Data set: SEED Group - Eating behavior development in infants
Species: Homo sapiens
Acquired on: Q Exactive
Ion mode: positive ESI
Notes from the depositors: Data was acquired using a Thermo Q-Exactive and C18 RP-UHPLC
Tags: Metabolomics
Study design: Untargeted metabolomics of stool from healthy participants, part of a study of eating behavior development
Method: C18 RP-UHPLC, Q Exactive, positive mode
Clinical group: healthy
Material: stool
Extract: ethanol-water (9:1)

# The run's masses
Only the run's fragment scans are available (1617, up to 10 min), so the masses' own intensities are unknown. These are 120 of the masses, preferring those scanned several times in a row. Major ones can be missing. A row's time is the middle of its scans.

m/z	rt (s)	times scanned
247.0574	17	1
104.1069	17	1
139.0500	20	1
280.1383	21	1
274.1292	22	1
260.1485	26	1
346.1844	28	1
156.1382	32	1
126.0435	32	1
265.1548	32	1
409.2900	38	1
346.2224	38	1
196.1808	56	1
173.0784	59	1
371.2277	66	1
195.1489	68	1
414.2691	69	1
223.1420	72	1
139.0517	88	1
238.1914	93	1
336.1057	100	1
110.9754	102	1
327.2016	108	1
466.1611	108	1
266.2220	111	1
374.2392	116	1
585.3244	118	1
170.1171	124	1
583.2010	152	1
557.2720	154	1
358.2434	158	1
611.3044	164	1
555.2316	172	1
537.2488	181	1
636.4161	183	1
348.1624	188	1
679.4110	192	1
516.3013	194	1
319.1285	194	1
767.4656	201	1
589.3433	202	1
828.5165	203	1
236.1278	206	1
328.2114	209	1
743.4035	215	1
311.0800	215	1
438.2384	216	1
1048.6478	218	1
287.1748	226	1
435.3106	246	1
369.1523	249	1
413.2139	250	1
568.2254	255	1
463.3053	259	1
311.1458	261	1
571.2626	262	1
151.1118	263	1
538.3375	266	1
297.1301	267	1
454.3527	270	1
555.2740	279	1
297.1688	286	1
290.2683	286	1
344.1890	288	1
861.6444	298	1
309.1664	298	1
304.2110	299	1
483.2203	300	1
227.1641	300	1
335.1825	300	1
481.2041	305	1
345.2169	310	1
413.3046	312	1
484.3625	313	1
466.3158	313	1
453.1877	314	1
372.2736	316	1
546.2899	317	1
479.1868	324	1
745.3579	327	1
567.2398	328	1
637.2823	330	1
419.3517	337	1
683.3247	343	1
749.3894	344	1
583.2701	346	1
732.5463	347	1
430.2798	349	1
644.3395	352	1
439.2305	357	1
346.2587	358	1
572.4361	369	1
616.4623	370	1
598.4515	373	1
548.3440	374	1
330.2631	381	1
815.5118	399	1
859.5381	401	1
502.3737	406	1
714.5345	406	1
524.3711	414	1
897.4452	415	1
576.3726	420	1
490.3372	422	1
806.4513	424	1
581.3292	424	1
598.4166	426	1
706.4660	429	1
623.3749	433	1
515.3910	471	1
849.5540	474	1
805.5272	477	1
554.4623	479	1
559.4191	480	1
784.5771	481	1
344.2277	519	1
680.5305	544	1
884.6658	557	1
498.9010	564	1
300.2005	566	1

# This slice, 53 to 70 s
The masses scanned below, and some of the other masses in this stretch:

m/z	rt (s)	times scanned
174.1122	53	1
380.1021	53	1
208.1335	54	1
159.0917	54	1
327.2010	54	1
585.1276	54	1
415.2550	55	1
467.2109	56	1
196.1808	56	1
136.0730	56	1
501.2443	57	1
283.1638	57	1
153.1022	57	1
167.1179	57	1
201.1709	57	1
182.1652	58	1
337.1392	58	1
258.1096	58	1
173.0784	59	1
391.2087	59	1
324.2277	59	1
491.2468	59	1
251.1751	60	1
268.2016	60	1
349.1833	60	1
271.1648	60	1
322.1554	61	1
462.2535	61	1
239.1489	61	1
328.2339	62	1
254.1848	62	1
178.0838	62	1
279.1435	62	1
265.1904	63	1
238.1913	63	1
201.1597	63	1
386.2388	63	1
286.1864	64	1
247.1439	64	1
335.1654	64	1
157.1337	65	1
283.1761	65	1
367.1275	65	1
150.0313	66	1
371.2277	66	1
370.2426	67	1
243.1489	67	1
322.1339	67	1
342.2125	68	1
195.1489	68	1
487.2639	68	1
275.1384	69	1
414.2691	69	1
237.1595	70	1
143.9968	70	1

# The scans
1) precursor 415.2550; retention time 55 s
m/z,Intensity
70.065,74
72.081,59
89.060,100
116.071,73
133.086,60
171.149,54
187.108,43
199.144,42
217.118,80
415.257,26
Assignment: Likely formula C19H34N4O6 ([M+H]+, ion C19H35N4O6+). Estimated probability 0.99.
Fragment ions: 415.257: C19H35N4O6+ (precursor); 217.118: C9H17N2O4+; 199.144: C10H19N2O2+; 187.108: C8H15N2O3+; 171.149: C9H19N2O+; 116.071: C5H10NO2+; 89.060: C4H9O2+; 72.081: C4H10N+; 70.065: C4H8N+

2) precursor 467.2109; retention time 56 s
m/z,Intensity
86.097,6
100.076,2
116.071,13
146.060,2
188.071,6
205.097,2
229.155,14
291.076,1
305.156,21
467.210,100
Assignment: Fragments with one fitting formula: 116.071 C5H10NO2+, 100.076 C5H10NO+, 86.097 C5H12N+. Possible markers: 86.097 (leucine or isoleucine immonium). Formula candidates: C25H31N4O3S+ 0.46. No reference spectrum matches.

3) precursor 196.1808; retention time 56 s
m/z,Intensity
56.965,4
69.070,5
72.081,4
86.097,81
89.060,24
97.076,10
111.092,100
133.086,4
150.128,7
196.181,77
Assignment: Tentative composition C11H22N3+. Estimated probability 0.51.
Possible structures for C11H21N3 [M+H]+ (probability): di(piperidin-1-yl)methanimine, N=C(N1CCCCC1)N1CCCCC1: 0.23; other: 0.77
Fragment ions: 196.181: C11H22N3+ (precursor); 150.128: C10H16N+ loss of CH6N2; 111.092: C6H11N2+ loss of C5H11N; 97.076: C5H9N2+ loss of C6H13N; 86.097: C5H12N+; 72.081: C4H10N+; 69.070: C5H9+

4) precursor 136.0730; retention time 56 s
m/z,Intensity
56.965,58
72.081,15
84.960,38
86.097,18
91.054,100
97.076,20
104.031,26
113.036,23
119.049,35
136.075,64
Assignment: Composition C6H11NNaO+; not identified further. This ion alone may not settle the call.

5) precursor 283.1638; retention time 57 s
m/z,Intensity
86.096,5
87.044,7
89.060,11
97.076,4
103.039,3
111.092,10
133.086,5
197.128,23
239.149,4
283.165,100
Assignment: Tentative composition C14H23N2O4+. This ion alone may not settle the call. Estimated probability 0.66.
Fragment ions: 283.165: C14H23N2O4+ (precursor); 197.128: C10H17N2O2+ loss of C4H6O2; 111.092: C6H11N2+; 103.039: C4H7O3+; 97.076: C5H9N2+; 87.044: C4H7O2+; 86.096: C5H12N+

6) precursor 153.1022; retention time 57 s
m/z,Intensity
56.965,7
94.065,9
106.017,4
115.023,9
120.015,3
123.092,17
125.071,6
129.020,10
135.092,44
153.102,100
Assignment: Likely formula C8H12N2O ([M+H]+, ion C8H13N2O+). Estimated probability 0.87.
Fragment ions: 153.102: C8H13N2O+ (precursor); 135.092: C8H11N2+ loss of H2O; 125.071: C6H9N2O+ loss of C2H4; 123.092: C7H11N2+ loss of CH2O; 94.065: C6H8N+ loss of C2H5NO

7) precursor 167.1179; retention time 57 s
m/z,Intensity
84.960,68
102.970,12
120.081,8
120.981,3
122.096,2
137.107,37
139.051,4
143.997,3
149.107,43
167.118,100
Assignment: Composition C9H15N2O+; not identified further. Estimated probability 0.99.
Fragment ions: 167.118: C9H15N2O+ (precursor); 149.107: C9H13N2+ loss of H2O; 137.107: C8H13N2+ loss of CH2O; 120.081: C8H10N+ loss of CH5NO

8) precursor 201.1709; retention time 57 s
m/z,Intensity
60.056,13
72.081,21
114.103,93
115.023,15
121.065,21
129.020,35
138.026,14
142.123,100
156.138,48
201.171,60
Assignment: Likely formula C9H20N4O ([M+H]+, ion C9H21N4O+). Estimated probability 0.89.
Fragment ions: 201.171: C9H21N4O+ (precursor); 142.123: C8H16NO+ loss of CH5N3; 114.103: C5H12N3+ loss of C4H9NO; 72.081: C4H10N+

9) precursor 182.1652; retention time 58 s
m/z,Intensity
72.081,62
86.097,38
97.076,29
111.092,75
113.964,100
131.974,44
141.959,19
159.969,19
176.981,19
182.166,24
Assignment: Tentative composition C10H20N3+. This spectrum alone may not be enough to confirm it.

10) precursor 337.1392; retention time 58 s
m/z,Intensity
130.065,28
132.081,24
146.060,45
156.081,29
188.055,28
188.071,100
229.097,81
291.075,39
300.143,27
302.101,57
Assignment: Likely formula C16H20N2O6 ([M+H]+, ion C16H21N2O6+). Estimated probability 0.95.
Possible structures for C16H20N2O6 [M+H]+ (probability): NC(Cc1cn(C2OCC(O)C(O)C2O)c2ccccc12)C(=O)O: 0.13; NC(Cc1cn(C2OC(CO)C(O)C2O)c2ccccc12)C(=O)O (in silico): 0.07; O=C(O)C1Cc2c([nH]c3ccccc23)C(C(O)C(O)C(O)CO)N1: 0.03; other: 0.77
Fragment ions: 302.101: C16H16NO5+ loss of H2O + NH3; 291.075: C14H13NO6+•; 229.097: C13H13N2O2+; 188.071: C11H10NO2+; 188.055: C7H10NO5+; 156.081: C11H10N+; 146.060: C9H8NO+; 132.081: C9H10N+; 130.065: C9H8N+

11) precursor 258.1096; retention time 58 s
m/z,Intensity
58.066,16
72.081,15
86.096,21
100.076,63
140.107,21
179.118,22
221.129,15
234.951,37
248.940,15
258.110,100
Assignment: Tentative composition C13H17NNaO3+. Estimated probability 0.61.
Possible structures for C13H17NO3 [M+Na]+ (probability): romifenone, O=C(CCN1CCOCC1)c1ccccc1O: 0.47; other: 0.53
Fragment ions: 258.110: C13H17NNaO3+ (precursor); 140.107: C8H14NO+; 100.076: C5H10NO+; 86.096: C5H12N+; 72.081: C4H10N+; 58.066: C3H8N+

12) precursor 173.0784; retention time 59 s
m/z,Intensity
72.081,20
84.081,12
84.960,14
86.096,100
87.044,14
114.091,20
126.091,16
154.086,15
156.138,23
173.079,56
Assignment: Formula: undetermined. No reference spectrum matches.

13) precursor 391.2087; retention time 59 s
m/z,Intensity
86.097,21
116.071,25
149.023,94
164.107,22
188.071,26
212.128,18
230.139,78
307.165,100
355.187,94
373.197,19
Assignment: Likely formula C17H30N2O8 ([M+H]+, ion C17H31N2O8+). A better scan would help confirm this. Estimated probability 0.79.
Possible structures for C17H30N2O8 [M+H]+ (probability): CC(C)CC(NCC(=O)C(O)C(O)C(O)CO)C(=O)N1CCCC1C(=O)O (in silico): 0.11; other: 0.89
Fragment ions: 373.197: C17H29N2O7+ loss of H2O; 355.187: C17H27N2O6+ loss of 2 H2O; 307.165: C16H23N2O4+; 230.139: C11H20NO4+; 212.128: C11H18NO3+; 188.071: C11H10NO2+; 164.107: C10H14NO+; 149.023: C8H5O3+; 116.071: C5H10NO2+; 86.097: C5H12N+

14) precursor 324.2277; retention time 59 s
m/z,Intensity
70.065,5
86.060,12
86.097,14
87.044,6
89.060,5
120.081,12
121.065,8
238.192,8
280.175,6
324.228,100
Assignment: Tentative composition C17H30N3O3+. This spectrum alone may not be enough to confirm it. Estimated probability 0.60.
Possible structures for C17H29N3O3 [M+H]+ (probability): COc1cc(CCC(=O)NCCCNCCCCN)ccc1O (in silico): 0.10; other: 0.90
Fragment ions: 324.228: C17H30N3O3+ (precursor); 238.192: C13H24N3O+ loss of C4H6O2; 121.065: C8H9O+; 120.081: C8H10N+; 87.044: C4H7O2+; 86.097: C5H12N+; 86.060: C4H8NO+; 70.065: C4H8N+

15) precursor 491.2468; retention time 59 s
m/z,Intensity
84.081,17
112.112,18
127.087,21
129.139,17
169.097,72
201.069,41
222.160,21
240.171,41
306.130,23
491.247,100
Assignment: Fragments with one fitting formula: 169.097 C8H13N2O2+, 129.139 C7H17N2+, 127.087 C6H11N2O+, 112.112 C7H14N+, 84.081 C5H10N+. Possible markers: 84.081 (lysine or pipecolate immonium). Formula candidates: C28H35N4O2S+ 0.08. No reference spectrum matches.

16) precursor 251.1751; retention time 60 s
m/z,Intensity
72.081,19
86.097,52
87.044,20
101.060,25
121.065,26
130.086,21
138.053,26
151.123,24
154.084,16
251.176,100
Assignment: Tentative composition C14H23N2O2+. Estimated probability 0.57.
Fragment ions: 251.176: C14H23N2O2+ (precursor); 151.123: C9H15N2+; 130.086: C6H12NO2+; 121.065: C8H9O+; 101.060: C5H9O2+; 87.044: C4H7O2+; 86.097: C5H12N+; 72.081: C4H10N+

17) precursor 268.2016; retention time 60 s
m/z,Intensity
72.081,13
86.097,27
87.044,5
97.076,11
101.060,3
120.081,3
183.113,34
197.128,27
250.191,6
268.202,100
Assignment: Likely formula C14H22N2O2 ([M+NH4]+, ion C14H26N3O2+). A better scan would help confirm this. Estimated probability 0.80.
Possible structures for C14H22N2O2 [M+NH4]+ (probability): CC(=O)NCCCCCNCc1ccccc1O: 0.22; other: 0.78
Fragment ions: 268.202: C14H26N3O2+ (precursor); 250.191: C14H24N3O+ loss of H2O; 197.128: C10H17N2O2+ loss of C4H9N; 183.113: C9H15N2O2+ loss of C5H11N; 120.081: C8H10N+; 101.060: C5H9O2+; 97.076: C5H9N2+; 87.044: C4H7O2+; 86.097: C5H12N+; 72.081: C4H10N+

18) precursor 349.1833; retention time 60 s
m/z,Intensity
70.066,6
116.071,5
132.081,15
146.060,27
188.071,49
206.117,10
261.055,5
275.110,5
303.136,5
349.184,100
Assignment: Fragments with one fitting formula: 132.081 C9H10N+, 116.071 C5H10NO2+, 70.066 C4H8N+. Formula: undetermined. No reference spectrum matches.

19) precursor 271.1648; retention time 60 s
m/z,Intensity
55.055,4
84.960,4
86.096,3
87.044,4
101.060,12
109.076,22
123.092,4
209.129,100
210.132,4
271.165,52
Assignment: Likely formula C13H22N2O4 ([M+H]+, ion C13H23N2O4+). A better scan would help confirm this. Estimated probability 0.71.
Fragment ions: 271.165: C13H23N2O4+ (precursor); 209.129: C11H17N2O2+ loss of C2H6O2; 109.076: C6H9N2+; 101.060: C5H9O2+; 87.044: C4H7O2+; 55.055: C4H7+

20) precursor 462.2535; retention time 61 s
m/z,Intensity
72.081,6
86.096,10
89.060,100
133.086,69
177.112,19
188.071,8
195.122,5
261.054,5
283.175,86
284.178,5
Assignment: Likely formula C18H36O12 ([M+NH4]+, ion C18H40NO12+). Estimated probability 0.97. Likely class: Organooxygen compounds.
Possible structures for C18H36O12 [M+NH4]+ (probability): OCCOCCOCCOCCOCCOCCOC1OC(CO)C(O)C(O)C1O (in silico): 0.20; other: 0.80
Fragment ions: 283.175: C12H27O7+; 195.122: C8H19O5+; 188.071: C11H10NO2+; 177.112: C8H17O4+; 89.060: C4H9O2+

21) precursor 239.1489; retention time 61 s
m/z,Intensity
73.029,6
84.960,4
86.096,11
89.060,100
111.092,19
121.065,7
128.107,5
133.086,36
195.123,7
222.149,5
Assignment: Fragments with one fitting formula: 111.092 C6H11N2+, 89.060 C4H9O2+, 86.096 C5H12N+. Possible markers: 89.060 (polyethylene glycol unit). Formula: undetermined. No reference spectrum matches.

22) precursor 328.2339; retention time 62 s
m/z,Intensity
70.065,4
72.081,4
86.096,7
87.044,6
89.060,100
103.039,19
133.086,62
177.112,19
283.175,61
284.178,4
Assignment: Likely formula C14H30O7 ([M+NH4]+, ion C14H34NO7+). Estimated probability 0.86. Likely class: Organooxygen compounds.
Possible structures for C14H30O7 [M+NH4]+ (probability): CCOCCOCCOCCOCCOCCOCCO: 0.54; other: 0.46
Fragment ions: 283.175: C12H27O7+ loss of C2H7N; 177.112: C8H17O4+; 103.039: C4H7O3+; 89.060: C4H9O2+; 87.044: C4H7O2+

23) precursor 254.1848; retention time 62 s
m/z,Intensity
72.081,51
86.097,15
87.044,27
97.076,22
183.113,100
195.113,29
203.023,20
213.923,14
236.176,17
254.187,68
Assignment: Fragments with one fitting formula: 97.076 C5H9N2+, 87.044 C4H7O2+, 86.097 C5H12N+, 72.081 C4H10N+. Formula: undetermined. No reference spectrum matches.

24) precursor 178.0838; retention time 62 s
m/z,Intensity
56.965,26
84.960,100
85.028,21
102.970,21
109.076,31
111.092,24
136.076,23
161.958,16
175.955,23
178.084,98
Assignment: Composition C8H13NNaO2+; not identified further. This ion alone may not settle the call. Some main peaks are unassigned, so the spectrum may be mixed.

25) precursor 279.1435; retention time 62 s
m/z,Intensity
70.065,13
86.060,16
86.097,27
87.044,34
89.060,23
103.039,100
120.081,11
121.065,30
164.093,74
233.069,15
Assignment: Fragments with one fitting formula: 120.081 C8H10N+, 103.039 C4H7O3+, 89.060 C4H9O2+, 87.044 C4H7O2+, 86.097 C5H12N+, 86.060 C4H8NO+, 70.065 C4H8N+. Possible markers: 89.060 (polyethylene glycol unit), 86.097 (leucine or isoleucine immonium). Formula: undetermined. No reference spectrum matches.

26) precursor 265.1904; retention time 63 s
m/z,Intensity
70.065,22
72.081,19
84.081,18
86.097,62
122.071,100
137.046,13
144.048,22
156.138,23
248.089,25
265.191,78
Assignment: Fragments with one fitting formula: 156.138 C9H18NO+, 86.097 C5H12N+, 84.081 C5H10N+, 72.081 C4H10N+, 70.065 C4H8N+. Possible markers: 86.097 (leucine or isoleucine immonium), 84.081 (lysine or pipecolate immonium), 70.065 (proline immonium). Formula: undetermined. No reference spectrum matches.

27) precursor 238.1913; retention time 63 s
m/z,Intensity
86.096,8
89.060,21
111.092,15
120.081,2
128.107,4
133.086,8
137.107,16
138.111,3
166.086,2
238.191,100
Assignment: Tentative composition C13H24N3O+. This ion alone may not settle the call. Estimated probability 0.74.
Fragment ions: 238.191: C13H24N3O+ (precursor); 137.107: C8H13N2+; 128.107: C7H14NO+; 120.081: C8H10N+; 111.092: C6H11N2+; 86.096: C5H12N+

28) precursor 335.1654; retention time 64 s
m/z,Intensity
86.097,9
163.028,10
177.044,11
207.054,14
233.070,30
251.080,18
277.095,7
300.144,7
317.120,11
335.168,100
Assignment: Fragments with one fitting formula: 86.097 C5H12N+. Possible markers: 86.097 (leucine or isoleucine immonium). Formula: undetermined. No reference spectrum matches.

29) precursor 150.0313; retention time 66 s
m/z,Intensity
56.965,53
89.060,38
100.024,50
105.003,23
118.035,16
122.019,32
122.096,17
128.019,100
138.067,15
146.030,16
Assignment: Fragments with one fitting formula: 89.060 C4H9O2+. Possible markers: 89.060 (polyethylene glycol unit). Formula: undetermined. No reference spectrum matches.

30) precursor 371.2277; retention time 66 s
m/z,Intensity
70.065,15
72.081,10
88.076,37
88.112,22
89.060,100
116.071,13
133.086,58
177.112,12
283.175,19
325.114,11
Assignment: Fragments with one fitting formula: 116.071 C5H10NO2+, 89.060 C4H9O2+, 88.112 C5H14N+, 88.076 C4H10NO+, 72.081 C4H10N+, 70.065 C4H8N+. Possible markers: 89.060 (polyethylene glycol unit), 70.065 (proline immonium). Formula: undetermined. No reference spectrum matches.

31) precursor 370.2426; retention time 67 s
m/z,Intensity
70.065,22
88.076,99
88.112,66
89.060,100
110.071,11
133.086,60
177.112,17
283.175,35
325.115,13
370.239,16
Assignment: Tentative composition C16H36NO8+. Estimated probability 0.54.
Possible structures for C16H35NO8 [M+H]+ (probability): OCCNCCOCCOCCOCCOCCOCCOCCO: 0.20; NCCOCCOCCOCCOCCOCCOCCOCCO: 0.18; other: 0.62
Fragment ions: 370.239: C16H36NO8+ (precursor); 283.175: C12H27O7+ loss of C4H9NO; 177.112: C8H17O4+; 89.060: C4H9O2+; 88.112: C5H14N+; 88.076: C4H10NO+; 70.065: C4H8N+

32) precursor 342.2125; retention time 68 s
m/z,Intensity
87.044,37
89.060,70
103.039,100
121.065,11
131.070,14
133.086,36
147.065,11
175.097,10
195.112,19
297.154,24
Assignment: [M+NH4]+ of C14H28O8; a weak lead is CCOC(=O)COCCOCCOCCOCCOCCO or something close to it. Estimated probability 0.51.
Possible structures for C14H28O8 [M+NH4]+ (probability): CCOC(=O)COCCOCCOCCOCCOCCO: 0.42; other: 0.58
Fragment ions: 297.154: C12H25O8+ loss of C2H7N; 175.097: C8H15O4+; 147.065: C6H11O4+; 131.070: C6H11O3+; 121.065: C8H9O+; 103.039: C4H7O3+; 89.060: C4H9O2+; 87.044: C4H7O2+

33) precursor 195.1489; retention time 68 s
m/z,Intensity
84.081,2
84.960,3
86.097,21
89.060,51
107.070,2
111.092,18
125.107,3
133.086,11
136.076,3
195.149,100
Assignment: Tentative composition C11H19N2O+. A better scan would help confirm this.

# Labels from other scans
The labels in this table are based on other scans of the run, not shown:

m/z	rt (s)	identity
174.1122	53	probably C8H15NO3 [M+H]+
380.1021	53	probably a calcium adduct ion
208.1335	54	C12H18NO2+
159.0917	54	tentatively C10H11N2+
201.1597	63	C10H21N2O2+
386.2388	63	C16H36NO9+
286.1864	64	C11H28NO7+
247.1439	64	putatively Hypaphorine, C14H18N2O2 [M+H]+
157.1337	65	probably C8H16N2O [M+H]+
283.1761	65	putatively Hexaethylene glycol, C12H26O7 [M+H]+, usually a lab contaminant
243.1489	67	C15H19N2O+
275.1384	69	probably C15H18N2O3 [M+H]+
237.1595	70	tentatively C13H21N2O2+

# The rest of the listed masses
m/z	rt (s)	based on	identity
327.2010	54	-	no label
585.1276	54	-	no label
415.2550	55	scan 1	probably C19H34N4O6 [M+H]+
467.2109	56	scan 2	no label
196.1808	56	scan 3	tentatively C11H22N3+
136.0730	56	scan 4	probably C6H11NNaO+
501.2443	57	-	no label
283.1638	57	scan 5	tentatively C14H23N2O4+
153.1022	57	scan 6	probably C8H12N2O [M+H]+
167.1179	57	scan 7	C9H15N2O+
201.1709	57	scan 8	probably C9H20N4O [M+H]+
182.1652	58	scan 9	tentatively C10H20N3+
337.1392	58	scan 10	probably C16H20N2O6 [M+H]+
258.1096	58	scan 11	tentatively C13H17NNaO3+
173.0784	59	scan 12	no label
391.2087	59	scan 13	probably C17H30N2O8 [M+H]+
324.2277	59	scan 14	tentatively C17H30N3O3+
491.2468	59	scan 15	no label
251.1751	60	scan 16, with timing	probably [M+H]+ of the molecule that gives 268.2016 (C14H22N2O2)
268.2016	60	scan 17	probably C14H22N2O2 [M+NH4]+
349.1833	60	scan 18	no label
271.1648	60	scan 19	probably C13H22N2O4 [M+H]+
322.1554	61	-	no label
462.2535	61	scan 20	probably C18H36O12 [M+NH4]+
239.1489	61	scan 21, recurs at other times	no label (perhaps background, or a peak's tail)
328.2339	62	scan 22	probably C14H30O7 [M+NH4]+
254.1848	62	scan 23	no label
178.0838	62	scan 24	probably C8H13NNaO2+ (the spectrum may be mixed)
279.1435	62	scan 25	no label
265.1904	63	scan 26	no label
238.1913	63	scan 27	tentatively C13H24N3O+
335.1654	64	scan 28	no label
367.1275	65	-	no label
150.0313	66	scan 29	no label
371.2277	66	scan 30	no label
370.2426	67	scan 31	tentatively C16H36NO8+
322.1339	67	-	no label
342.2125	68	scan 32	tentatively CCOC(=O)COCCOCCOCCOCCOCCO or an isomer, C14H28O8 [M+NH4]+, usually a lab contaminant
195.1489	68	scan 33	tentatively C11H19N2O+
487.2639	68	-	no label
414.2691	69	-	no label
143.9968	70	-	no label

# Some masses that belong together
- At 60 s, 2 masses probably come from one molecule, C14H22N2O2: 268.2016 [M+NH4]+ and 251.1751 [M+H]+.